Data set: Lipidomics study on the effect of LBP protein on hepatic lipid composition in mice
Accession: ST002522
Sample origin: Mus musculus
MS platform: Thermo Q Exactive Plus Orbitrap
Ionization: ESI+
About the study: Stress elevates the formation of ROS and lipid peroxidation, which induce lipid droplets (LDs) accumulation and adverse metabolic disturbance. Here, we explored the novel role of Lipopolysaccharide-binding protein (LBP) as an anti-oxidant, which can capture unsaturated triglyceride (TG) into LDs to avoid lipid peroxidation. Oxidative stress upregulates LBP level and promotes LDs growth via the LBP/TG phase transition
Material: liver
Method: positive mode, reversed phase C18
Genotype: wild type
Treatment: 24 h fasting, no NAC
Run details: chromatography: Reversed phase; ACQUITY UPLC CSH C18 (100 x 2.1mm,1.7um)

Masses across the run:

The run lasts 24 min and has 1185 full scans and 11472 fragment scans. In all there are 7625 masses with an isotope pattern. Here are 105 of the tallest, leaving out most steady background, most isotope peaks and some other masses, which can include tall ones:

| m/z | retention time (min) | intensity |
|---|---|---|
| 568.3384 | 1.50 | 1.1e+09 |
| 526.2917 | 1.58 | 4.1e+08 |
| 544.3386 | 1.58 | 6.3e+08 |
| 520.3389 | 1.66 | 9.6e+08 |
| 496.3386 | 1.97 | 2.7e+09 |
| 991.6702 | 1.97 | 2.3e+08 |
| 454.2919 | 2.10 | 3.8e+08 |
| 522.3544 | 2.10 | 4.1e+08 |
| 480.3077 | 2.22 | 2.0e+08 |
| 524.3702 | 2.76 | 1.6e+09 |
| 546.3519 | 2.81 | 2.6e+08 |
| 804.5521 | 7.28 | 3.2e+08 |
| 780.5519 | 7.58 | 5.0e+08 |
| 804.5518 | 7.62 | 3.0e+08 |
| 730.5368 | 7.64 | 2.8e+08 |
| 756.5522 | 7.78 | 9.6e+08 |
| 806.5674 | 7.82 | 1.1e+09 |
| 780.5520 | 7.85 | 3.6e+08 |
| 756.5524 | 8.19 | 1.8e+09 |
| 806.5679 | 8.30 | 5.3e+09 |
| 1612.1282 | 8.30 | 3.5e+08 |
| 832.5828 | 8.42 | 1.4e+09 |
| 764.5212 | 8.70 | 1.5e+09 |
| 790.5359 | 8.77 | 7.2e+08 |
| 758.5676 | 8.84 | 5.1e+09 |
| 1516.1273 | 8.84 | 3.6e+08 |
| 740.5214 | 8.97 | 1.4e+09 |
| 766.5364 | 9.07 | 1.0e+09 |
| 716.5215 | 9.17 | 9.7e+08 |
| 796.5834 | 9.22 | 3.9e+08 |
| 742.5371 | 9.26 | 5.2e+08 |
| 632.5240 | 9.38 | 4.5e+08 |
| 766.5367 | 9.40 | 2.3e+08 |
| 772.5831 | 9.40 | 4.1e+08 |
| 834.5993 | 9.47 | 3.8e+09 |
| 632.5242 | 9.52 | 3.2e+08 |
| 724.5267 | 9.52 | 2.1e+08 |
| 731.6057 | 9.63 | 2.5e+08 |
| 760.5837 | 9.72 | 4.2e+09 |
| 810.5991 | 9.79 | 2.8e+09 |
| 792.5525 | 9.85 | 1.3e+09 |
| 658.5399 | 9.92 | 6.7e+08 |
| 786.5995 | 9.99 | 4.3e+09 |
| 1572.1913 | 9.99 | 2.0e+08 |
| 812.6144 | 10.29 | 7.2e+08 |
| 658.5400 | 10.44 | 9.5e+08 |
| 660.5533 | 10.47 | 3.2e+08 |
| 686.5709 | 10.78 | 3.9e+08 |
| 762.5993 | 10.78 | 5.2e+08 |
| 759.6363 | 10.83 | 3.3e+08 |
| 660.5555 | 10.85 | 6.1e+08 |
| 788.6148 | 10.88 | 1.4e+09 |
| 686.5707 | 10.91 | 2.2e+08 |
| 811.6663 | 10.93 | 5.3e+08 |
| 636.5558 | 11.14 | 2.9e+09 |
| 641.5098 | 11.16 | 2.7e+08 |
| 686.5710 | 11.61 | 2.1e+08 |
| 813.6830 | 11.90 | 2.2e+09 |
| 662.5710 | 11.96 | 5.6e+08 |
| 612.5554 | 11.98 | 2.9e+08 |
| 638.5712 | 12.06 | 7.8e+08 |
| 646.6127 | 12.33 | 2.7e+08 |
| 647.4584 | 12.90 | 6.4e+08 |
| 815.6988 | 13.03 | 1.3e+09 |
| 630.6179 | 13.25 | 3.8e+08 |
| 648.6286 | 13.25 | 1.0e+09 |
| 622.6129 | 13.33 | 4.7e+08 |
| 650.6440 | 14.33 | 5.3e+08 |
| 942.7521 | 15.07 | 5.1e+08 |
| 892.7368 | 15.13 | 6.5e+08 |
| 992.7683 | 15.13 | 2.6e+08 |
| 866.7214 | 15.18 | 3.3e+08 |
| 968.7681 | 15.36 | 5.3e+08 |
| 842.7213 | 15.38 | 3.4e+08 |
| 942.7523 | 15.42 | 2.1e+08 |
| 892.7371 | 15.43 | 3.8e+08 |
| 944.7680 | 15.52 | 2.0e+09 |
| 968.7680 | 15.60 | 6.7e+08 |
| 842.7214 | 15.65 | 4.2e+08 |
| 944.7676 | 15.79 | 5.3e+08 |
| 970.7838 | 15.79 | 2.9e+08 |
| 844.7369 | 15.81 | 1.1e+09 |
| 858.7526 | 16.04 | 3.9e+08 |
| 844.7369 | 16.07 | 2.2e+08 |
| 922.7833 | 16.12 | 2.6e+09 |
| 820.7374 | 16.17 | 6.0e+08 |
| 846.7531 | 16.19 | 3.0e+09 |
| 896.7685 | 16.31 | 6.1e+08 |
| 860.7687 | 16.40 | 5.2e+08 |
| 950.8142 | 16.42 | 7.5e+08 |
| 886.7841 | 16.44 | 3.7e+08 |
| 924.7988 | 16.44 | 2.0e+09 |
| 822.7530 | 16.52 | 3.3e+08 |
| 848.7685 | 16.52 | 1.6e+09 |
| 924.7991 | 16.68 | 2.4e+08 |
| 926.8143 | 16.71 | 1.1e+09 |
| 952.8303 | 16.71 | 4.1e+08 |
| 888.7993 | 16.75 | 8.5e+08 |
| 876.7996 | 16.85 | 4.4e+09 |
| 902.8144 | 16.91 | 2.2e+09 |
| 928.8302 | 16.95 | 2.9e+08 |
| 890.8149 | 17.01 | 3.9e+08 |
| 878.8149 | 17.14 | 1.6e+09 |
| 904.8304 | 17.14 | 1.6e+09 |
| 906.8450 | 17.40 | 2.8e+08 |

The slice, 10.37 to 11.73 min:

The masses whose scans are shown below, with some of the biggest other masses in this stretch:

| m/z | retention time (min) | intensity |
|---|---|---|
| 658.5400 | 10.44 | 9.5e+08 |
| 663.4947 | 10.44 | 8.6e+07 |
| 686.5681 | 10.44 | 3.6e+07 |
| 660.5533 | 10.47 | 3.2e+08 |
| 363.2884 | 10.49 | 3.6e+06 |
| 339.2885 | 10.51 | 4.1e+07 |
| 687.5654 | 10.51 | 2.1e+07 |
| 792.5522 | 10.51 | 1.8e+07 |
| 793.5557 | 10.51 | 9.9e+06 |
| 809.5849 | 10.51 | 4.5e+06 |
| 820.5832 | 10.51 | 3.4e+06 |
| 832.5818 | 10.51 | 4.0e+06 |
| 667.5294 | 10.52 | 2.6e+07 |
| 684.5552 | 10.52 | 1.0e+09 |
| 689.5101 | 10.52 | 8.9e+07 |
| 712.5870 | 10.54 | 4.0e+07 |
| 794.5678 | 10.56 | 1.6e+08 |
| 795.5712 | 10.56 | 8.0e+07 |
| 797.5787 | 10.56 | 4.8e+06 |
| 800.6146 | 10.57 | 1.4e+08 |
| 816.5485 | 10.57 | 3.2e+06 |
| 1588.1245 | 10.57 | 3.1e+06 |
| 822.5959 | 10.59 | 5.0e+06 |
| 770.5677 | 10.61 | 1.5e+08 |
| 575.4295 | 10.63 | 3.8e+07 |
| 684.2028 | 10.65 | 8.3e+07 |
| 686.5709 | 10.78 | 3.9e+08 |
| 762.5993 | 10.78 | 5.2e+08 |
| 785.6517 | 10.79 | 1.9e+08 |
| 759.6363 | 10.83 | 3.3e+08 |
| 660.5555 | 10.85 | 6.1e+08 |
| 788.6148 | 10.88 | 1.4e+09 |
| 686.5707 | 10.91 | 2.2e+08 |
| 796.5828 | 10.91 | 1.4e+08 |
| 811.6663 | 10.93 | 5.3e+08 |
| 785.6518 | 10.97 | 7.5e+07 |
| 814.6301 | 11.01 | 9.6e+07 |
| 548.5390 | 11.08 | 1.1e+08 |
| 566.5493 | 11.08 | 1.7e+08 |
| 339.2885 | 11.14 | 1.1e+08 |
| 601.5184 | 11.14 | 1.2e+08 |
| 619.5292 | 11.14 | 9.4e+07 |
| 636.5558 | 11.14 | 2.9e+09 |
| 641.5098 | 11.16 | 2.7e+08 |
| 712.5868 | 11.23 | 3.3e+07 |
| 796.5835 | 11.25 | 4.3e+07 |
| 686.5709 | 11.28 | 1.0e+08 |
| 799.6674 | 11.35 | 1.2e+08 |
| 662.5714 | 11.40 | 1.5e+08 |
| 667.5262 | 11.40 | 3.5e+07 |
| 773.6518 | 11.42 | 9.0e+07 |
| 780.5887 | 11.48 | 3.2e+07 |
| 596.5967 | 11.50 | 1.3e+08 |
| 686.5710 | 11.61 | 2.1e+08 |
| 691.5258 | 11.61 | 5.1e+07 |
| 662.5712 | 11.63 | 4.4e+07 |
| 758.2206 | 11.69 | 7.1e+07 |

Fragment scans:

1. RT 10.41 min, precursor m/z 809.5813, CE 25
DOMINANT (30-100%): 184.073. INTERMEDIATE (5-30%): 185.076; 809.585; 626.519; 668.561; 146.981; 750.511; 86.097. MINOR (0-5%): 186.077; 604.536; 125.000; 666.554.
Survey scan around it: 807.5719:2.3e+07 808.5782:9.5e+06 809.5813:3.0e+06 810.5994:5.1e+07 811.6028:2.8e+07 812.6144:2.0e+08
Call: Tentative composition C45H82N2O8P+. Another ion of the same compound would help confirm this. Confidence 0.89.
Assigned peaks:
86.097 C5H12N+
184.073 C5H15NO4P+
750.511 C42H73NO8P+ loss of C3H9N
809.585 C45H82N2O8P+ precursor

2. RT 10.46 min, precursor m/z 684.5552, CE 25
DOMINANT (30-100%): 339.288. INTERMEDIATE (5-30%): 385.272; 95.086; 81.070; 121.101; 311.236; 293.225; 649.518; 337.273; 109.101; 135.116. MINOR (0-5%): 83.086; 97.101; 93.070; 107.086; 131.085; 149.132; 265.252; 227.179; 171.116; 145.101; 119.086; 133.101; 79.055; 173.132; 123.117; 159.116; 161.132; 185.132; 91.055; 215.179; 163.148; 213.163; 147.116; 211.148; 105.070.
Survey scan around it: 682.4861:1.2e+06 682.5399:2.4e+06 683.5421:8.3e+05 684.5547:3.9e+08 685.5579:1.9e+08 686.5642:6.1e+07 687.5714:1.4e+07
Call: [M+NH4]+ of DG 18:1_22:6, C43H70O5 (rule-based lipid annotation). Double-bond positions are not determined.
Assigned peaks:
81.070 C6H9+
83.086 C6H11+
95.086 C7H11+
97.101 C7H13+
109.101 C8H13+
121.101 C9H13+
135.116 C10H15+
337.273 C21H37O3+
649.518 C43H69O4+ loss of H2O + NH3

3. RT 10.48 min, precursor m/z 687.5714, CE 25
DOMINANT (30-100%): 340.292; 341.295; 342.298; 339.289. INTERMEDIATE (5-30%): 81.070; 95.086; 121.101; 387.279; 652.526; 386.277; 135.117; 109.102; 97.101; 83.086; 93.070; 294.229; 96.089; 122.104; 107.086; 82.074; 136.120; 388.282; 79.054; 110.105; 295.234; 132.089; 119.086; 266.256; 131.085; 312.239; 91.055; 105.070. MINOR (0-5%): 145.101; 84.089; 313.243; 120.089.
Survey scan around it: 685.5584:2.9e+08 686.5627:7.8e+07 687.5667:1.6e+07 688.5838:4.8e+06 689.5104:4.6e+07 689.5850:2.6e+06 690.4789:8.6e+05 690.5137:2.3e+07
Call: Low-mass fragments fit 135.117 C10H15+, 131.085 C10H11+, 121.101 C9H13+, 119.086 C9H11+, 109.102 C8H13+, 107.086 C8H11+, 105.070 C8H9+, 97.101 C7H13+, 95.086 C7H11+, 93.070 C7H9+, 91.055 C7H7+, 83.086 C6H11+, 81.070 C6H9+, 79.054 C6H7+. Formula: undetermined. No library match.

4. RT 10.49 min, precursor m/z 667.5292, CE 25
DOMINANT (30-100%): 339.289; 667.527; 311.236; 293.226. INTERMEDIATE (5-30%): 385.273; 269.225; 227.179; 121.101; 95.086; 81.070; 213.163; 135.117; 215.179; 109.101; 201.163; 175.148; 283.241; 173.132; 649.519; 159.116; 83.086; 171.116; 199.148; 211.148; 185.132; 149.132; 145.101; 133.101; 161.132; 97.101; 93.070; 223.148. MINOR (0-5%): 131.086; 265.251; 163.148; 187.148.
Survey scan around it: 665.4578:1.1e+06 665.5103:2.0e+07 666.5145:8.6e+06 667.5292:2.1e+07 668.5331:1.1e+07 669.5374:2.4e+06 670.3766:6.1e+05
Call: Comes out with scan 2, and together they fit one molecule, C43H70O5, as [M+NH4]+ there and [M+H]+ here. So this ion is probably C43H71O5+.
Assigned peaks:
81.070 C6H9+
83.086 C6H11+
93.070 C7H9+
95.086 C7H11+
97.101 C7H13+
109.101 C8H13+
121.101 C9H13+
131.086 C10H11+
133.101 C10H13+
135.117 C10H15+
145.101 C11H13+
149.132 C11H17+
159.116 C12H15+
161.132 C12H17+
163.148 C12H19+
171.116 C13H15+
173.132 C13H17+
175.148 C13H19+
185.132 C14H17+
187.148 C14H19+
199.148 C15H19+
201.163 C15H21+
211.148 C16H19+
213.163 C16H21+
215.179 C16H23+
223.148 C17H19+
227.179 C17H23+
311.236 C22H31O+
339.289 C21H39O3+
385.273 C25H37O3+
649.519 C43H69O4+ loss of H2O
667.527 C43H71O5+ precursor

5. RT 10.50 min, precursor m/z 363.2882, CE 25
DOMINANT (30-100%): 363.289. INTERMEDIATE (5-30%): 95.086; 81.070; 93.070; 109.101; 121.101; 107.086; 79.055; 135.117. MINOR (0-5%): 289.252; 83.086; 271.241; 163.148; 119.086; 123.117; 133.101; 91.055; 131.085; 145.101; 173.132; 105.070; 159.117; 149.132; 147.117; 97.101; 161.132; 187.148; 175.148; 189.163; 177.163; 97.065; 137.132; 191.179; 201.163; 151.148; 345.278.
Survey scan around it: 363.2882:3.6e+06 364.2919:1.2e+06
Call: The ion is C23H39O3+. Confidence 1.00. Likely class: Glycerolipids. Possibly formed in the source.
Assigned peaks:
79.055 C6H7+
81.070 C6H9+
83.086 C6H11+
91.055 C7H7+
93.070 C7H9+
95.086 C7H11+
97.065 C6H9O+
97.101 C7H13+
105.070 C8H9+
107.086 C8H11+
109.101 C8H13+
119.086 C9H11+
121.101 C9H13+
123.117 C9H15+
131.085 C10H11+
133.101 C10H13+
135.117 C10H15+
137.132 C10H17+
145.101 C11H13+
147.117 C11H15+
149.132 C11H17+
151.148 C11H19+
159.117 C12H15+
161.132 C12H17+
163.148 C12H19+
173.132 C13H17+
175.148 C13H19+
177.163 C13H21+
187.148 C14H19+
189.163 C14H21+
201.163 C15H21+
271.241 C20H31+ loss of C3H8O3
289.252 C20H33O+ loss of C3H6O2
363.289 C23H39O3+ precursor

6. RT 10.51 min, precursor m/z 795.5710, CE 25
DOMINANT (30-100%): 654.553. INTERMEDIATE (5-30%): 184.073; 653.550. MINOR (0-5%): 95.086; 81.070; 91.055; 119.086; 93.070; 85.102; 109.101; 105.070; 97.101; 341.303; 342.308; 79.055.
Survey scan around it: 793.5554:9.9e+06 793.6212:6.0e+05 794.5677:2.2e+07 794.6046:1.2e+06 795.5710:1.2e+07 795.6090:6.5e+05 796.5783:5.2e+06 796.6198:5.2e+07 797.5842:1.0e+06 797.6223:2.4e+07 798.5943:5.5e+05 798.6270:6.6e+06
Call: The ion is C45H81NO8P+. Confidence 0.94. Likely class: Glycerophospholipids. The selected precursor is its M+1 isotope peak.

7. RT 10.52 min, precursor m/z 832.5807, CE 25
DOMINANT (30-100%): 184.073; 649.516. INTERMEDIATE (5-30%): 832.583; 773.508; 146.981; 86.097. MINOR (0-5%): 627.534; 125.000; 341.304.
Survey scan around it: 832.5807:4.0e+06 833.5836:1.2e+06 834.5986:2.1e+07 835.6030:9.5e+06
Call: Tentative composition C46H84NNaO8P+. Confidence 0.61. Likely class: Glycerophospholipids.
Assigned peaks:
86.097 C5H12N+
146.981 C2H5NaO4P+
773.508 C43H75NaO8P+ loss of C3H9N
832.583 C46H84NNaO8P+ precursor

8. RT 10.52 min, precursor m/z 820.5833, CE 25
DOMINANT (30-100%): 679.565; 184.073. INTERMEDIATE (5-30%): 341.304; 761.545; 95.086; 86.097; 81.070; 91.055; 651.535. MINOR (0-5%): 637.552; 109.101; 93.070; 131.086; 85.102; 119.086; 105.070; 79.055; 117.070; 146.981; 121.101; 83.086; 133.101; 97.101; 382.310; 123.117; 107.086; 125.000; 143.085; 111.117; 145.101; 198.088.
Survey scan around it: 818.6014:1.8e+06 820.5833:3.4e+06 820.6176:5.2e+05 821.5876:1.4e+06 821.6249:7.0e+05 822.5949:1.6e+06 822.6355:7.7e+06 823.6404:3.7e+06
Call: The ion is C47H83NO8P+.

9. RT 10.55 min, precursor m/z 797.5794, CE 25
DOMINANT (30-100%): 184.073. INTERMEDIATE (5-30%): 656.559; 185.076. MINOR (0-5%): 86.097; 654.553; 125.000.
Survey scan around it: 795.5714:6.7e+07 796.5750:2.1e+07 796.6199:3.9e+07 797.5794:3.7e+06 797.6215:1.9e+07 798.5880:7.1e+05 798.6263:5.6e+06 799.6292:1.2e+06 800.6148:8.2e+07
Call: Tentative composition C44H82N2O8P+. Confidence 0.64. The spectrum may be mixed.
Assigned peaks:
184.073 C5H15NO4P+

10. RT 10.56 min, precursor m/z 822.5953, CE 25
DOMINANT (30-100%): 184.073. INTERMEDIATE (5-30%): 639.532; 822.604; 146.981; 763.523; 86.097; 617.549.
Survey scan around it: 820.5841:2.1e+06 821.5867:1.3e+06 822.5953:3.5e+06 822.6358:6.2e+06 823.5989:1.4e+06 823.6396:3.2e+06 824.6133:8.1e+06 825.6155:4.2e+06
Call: The ion is C45H86NNaO8P+. Confidence 0.98. Likely class: Glycerophospholipids. Another ion of the same compound would help confirm this.
Assigned peaks:
86.097 C5H12N+
146.981 C2H5NaO4P+
763.523 C42H77NaO8P+ loss of C3H9N
822.604 C45H86NNaO8P+ precursor

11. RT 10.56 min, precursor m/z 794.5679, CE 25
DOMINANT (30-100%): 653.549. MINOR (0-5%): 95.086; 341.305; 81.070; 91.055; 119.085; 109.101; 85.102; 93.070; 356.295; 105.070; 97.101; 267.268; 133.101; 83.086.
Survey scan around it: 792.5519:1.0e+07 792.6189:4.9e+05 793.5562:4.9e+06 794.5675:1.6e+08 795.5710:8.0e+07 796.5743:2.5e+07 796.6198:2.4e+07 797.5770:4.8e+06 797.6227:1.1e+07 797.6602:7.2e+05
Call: phosphatidylethanolamine; PE 40:5; C45H80NO8P; [M+H]+. Only the total of carbons and double bonds is known.
Assigned peaks:
95.086 C7H11+
341.305 C21H41O3+

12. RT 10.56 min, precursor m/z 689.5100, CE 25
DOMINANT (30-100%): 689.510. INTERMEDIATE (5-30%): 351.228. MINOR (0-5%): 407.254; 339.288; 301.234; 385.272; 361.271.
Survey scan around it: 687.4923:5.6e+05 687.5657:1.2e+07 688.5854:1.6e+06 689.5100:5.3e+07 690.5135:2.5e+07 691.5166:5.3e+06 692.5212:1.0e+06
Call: Appears at about the same time as scan 2, and together they fit one molecule, C43H70O5, as [M+NH4]+ there and [M+Na]+ here. The ion is then C43H70NaO5+.

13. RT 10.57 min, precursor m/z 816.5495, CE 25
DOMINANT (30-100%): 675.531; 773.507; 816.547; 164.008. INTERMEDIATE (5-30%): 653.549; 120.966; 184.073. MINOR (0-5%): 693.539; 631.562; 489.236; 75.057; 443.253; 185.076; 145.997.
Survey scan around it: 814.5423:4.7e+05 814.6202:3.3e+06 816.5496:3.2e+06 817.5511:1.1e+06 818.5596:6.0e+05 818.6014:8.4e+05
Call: Elutes with scan 11, and together they fit one molecule, C45H80NO8P, as [M+H]+ there and [M+Na]+ here. The ion is then C45H80NNaO8P+.

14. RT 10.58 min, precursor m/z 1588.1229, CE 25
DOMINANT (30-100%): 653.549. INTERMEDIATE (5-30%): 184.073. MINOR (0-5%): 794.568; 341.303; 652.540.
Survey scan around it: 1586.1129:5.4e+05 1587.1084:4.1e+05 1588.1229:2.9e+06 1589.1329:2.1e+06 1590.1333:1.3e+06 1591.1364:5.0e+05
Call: Appears at about the same time as scan 11, and together they fit one molecule, C45H80NO8P, as [M+H]+ there and [2M+H]+ here. So this ion is probably C90H161N2O16P2+.

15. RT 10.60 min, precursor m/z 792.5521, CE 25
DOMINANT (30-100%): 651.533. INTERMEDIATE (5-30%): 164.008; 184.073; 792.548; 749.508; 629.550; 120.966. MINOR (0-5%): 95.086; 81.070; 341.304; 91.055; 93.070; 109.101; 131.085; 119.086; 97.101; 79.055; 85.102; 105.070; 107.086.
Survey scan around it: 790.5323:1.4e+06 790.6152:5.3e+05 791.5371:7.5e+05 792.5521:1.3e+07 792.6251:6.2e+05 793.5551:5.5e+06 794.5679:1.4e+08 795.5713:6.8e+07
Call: Tentative composition C43H80NNaO8P+. Confidence 0.82. Likely class: Glycerophospholipids.
Assigned peaks:
95.086 C7H11+
164.008 C2H8NNaO4P+
651.533 C41H72NaO4+
749.508 C41H75NaO8P+ loss of C2H5N
792.548 C43H80NNaO8P+ precursor

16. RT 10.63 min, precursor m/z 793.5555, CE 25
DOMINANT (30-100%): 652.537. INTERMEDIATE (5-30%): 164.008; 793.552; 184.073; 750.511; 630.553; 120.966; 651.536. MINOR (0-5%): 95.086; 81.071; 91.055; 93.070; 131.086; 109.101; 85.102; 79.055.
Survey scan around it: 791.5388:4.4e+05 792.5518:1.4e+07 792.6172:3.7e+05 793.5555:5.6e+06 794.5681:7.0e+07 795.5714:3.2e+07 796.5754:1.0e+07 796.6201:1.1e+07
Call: The ion is C45H79NO8P+. Confidence 0.97. Likely class: Glycerophospholipids. The selected precursor is its M+1 isotope peak.

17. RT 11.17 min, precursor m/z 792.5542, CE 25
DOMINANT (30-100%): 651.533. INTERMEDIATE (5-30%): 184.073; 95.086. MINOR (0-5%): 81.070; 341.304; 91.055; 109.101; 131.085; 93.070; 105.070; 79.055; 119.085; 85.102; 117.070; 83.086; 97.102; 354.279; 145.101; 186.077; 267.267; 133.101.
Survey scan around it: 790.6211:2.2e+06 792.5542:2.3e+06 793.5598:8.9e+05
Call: The ion is C45H79NO8P+.

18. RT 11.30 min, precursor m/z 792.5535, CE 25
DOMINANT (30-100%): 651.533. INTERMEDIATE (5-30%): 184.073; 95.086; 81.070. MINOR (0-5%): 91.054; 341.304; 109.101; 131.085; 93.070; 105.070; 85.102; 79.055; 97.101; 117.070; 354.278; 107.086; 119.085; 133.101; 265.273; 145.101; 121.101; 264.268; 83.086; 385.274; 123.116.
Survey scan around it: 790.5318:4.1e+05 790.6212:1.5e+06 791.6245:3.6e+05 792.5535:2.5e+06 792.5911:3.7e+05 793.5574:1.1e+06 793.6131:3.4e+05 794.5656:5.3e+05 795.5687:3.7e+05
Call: The ion is C45H79NO8P+.

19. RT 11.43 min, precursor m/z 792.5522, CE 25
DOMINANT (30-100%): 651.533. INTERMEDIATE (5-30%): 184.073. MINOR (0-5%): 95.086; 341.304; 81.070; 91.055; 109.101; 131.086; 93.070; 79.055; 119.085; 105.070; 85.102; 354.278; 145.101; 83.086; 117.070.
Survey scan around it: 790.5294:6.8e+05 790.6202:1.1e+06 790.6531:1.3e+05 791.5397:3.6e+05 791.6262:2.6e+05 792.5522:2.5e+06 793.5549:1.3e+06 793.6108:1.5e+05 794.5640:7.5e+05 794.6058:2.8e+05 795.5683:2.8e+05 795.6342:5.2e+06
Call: The ion is C45H79NO8P+.

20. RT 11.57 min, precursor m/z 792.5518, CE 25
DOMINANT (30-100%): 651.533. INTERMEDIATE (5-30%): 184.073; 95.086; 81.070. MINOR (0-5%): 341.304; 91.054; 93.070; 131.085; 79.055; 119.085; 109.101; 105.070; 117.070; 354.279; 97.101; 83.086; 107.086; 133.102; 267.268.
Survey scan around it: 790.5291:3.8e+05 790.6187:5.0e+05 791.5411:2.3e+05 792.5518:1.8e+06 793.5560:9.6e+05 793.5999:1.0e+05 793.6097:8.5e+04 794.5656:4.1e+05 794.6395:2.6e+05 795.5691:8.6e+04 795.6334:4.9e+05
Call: The ion is C45H79NO8P+.

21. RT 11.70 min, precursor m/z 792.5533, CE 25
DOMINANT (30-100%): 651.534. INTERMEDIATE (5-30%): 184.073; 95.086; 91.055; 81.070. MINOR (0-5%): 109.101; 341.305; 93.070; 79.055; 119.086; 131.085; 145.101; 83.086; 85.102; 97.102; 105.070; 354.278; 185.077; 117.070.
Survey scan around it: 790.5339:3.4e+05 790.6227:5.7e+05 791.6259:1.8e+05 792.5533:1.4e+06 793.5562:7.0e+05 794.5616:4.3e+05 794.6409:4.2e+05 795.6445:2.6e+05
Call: The ion is C45H79NO8P+.

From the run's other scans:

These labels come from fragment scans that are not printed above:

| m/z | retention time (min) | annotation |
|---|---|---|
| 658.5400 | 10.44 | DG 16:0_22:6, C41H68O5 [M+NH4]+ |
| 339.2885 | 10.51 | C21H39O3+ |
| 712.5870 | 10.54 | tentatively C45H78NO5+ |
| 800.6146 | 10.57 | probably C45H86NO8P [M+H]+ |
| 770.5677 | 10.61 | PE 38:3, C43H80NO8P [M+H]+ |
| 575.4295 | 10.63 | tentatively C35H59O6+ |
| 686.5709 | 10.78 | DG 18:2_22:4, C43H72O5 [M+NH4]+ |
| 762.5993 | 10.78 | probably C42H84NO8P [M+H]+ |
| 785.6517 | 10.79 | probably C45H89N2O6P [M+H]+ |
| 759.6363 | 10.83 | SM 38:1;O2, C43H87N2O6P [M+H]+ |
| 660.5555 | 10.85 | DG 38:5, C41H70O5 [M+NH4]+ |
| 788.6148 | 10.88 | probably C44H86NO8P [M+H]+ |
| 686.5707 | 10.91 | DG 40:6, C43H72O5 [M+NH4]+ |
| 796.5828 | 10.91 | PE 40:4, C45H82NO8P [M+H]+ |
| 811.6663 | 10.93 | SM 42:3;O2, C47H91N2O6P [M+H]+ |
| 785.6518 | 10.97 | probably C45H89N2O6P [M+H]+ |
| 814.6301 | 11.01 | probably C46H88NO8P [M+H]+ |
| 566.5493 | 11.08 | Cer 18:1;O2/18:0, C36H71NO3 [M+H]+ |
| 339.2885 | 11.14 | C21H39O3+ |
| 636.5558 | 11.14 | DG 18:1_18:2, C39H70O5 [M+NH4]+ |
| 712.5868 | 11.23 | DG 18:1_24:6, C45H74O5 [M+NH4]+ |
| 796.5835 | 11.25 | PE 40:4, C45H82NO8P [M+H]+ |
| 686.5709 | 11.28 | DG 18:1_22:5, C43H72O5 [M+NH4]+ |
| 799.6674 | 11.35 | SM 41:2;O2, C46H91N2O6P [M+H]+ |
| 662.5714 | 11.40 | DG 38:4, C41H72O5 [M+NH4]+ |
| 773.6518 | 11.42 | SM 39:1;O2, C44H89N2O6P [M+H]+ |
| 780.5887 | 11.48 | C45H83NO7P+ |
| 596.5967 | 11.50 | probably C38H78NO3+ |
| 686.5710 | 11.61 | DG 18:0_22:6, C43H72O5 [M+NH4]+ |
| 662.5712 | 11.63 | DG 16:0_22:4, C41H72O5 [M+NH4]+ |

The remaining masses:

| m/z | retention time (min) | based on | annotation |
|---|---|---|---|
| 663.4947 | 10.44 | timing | probably [M+Na]+ of the molecule that gives 658.5400 (DG 16:0_22:6) |
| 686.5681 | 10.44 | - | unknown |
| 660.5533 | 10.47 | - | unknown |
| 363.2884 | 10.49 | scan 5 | C23H39O3+ |
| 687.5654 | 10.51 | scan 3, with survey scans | probably an isotope peak of 684.5552 |
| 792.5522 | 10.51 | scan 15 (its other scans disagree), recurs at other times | tentatively C43H80NNaO8P+ (perhaps background, or a peak's tail) |
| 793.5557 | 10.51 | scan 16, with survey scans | probably an isotope peak of 792.5522 |
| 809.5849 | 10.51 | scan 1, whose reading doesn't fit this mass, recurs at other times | unknown (perhaps background, or a peak's tail) |
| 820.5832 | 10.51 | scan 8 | probably C47H83NO8P+ |
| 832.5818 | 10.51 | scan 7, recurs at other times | tentatively C46H84NNaO8P+ (perhaps background, or a peak's tail) |
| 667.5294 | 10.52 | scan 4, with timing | probably [M+H]+ of the molecule that gives 684.5552 (DG 18:1_22:6) |
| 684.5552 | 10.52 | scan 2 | DG 18:1_22:6, C43H70O5 [M+NH4]+ |
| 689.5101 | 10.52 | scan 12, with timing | probably [M+Na]+ of the molecule that gives 684.5552 (DG 18:1_22:6) |
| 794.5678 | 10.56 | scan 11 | PE 40:5, C45H80NO8P [M+H]+ |
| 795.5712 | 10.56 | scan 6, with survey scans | probably an isotope peak of 794.5678 |
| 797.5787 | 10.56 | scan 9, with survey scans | probably an isotope peak of 794.5678, and not the ion that its scan alone suggests |
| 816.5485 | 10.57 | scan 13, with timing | probably [M+Na]+ of the molecule that gives 794.5678 (PE 40:5) |
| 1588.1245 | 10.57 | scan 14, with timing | probably [2M+H]+ of the molecule that gives 794.5678 (PE 40:5) |
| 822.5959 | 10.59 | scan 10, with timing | probably [M+Na]+ of the molecule that gives 800.6146 (C45H86NO8P) |
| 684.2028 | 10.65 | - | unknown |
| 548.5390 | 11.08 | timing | probably [M+H-H2O]+ of the molecule that gives 566.5493 (Cer 18:1;O2/18:0) |
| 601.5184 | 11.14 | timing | probably [M+H-H2O]+ of the molecule that gives 636.5558 (DG 18:1_18:2) |
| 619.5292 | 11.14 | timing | probably [M+H]+ of the molecule that gives 636.5558 (DG 18:1_18:2) |
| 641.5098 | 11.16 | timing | probably [M+Na]+ of the molecule that gives 636.5558 (DG 18:1_18:2) |
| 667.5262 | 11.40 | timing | probably [M+Na]+ of the molecule that gives 662.5714 (DG 38:4) |
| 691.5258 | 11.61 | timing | probably [M+Na]+ of the molecule that gives 686.5710 (DG 18:0_22:6) |
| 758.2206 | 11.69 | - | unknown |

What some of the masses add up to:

- At 10.44 min, 2 masses probably come from one molecule, DG 16:0_22:6 (C41H68O5): 658.5400 [M+NH4]+ and 663.4947 [M+Na]+.
- At 10.52 min, 3 masses probably come from one molecule, DG 18:1_22:6 (C43H70O5): 684.5552 [M+NH4]+, 667.5294 [M+H]+ and 689.5101 [M+Na]+.
- At 10.56 min, 3 masses probably come from one molecule, PE 40:5 (C45H80NO8P): 794.5678 [M+H]+, 816.5485 [M+Na]+ and 1588.1245 [2M+H]+.
- At 10.57 min, 2 masses probably come from one molecule, C45H86NO8P: 800.6146 [M+H]+ and 822.5959 [M+Na]+.
- At 11.08 min, 2 masses probably come from one molecule, Cer 18:1;O2/18:0 (C36H71NO3): 566.5493 [M+H]+ and 548.5390 [M+H-H2O]+.
- At 11.14 min, 4 masses probably come from one molecule, DG 18:1_18:2 (C39H70O5): 636.5558 [M+NH4]+, 619.5292 [M+H]+, 641.5098 [M+Na]+ and 601.5184 [M+H-H2O]+.
- At 11.40 min, 2 masses probably come from one molecule, DG 38:4 (C41H72O5): 662.5714 [M+NH4]+ and 667.5262 [M+Na]+.
- At 11.61 min, 2 masses probably come from one molecule, DG 18:0_22:6 (C43H72O5): 686.5710 [M+NH4]+ and 691.5258 [M+Na]+.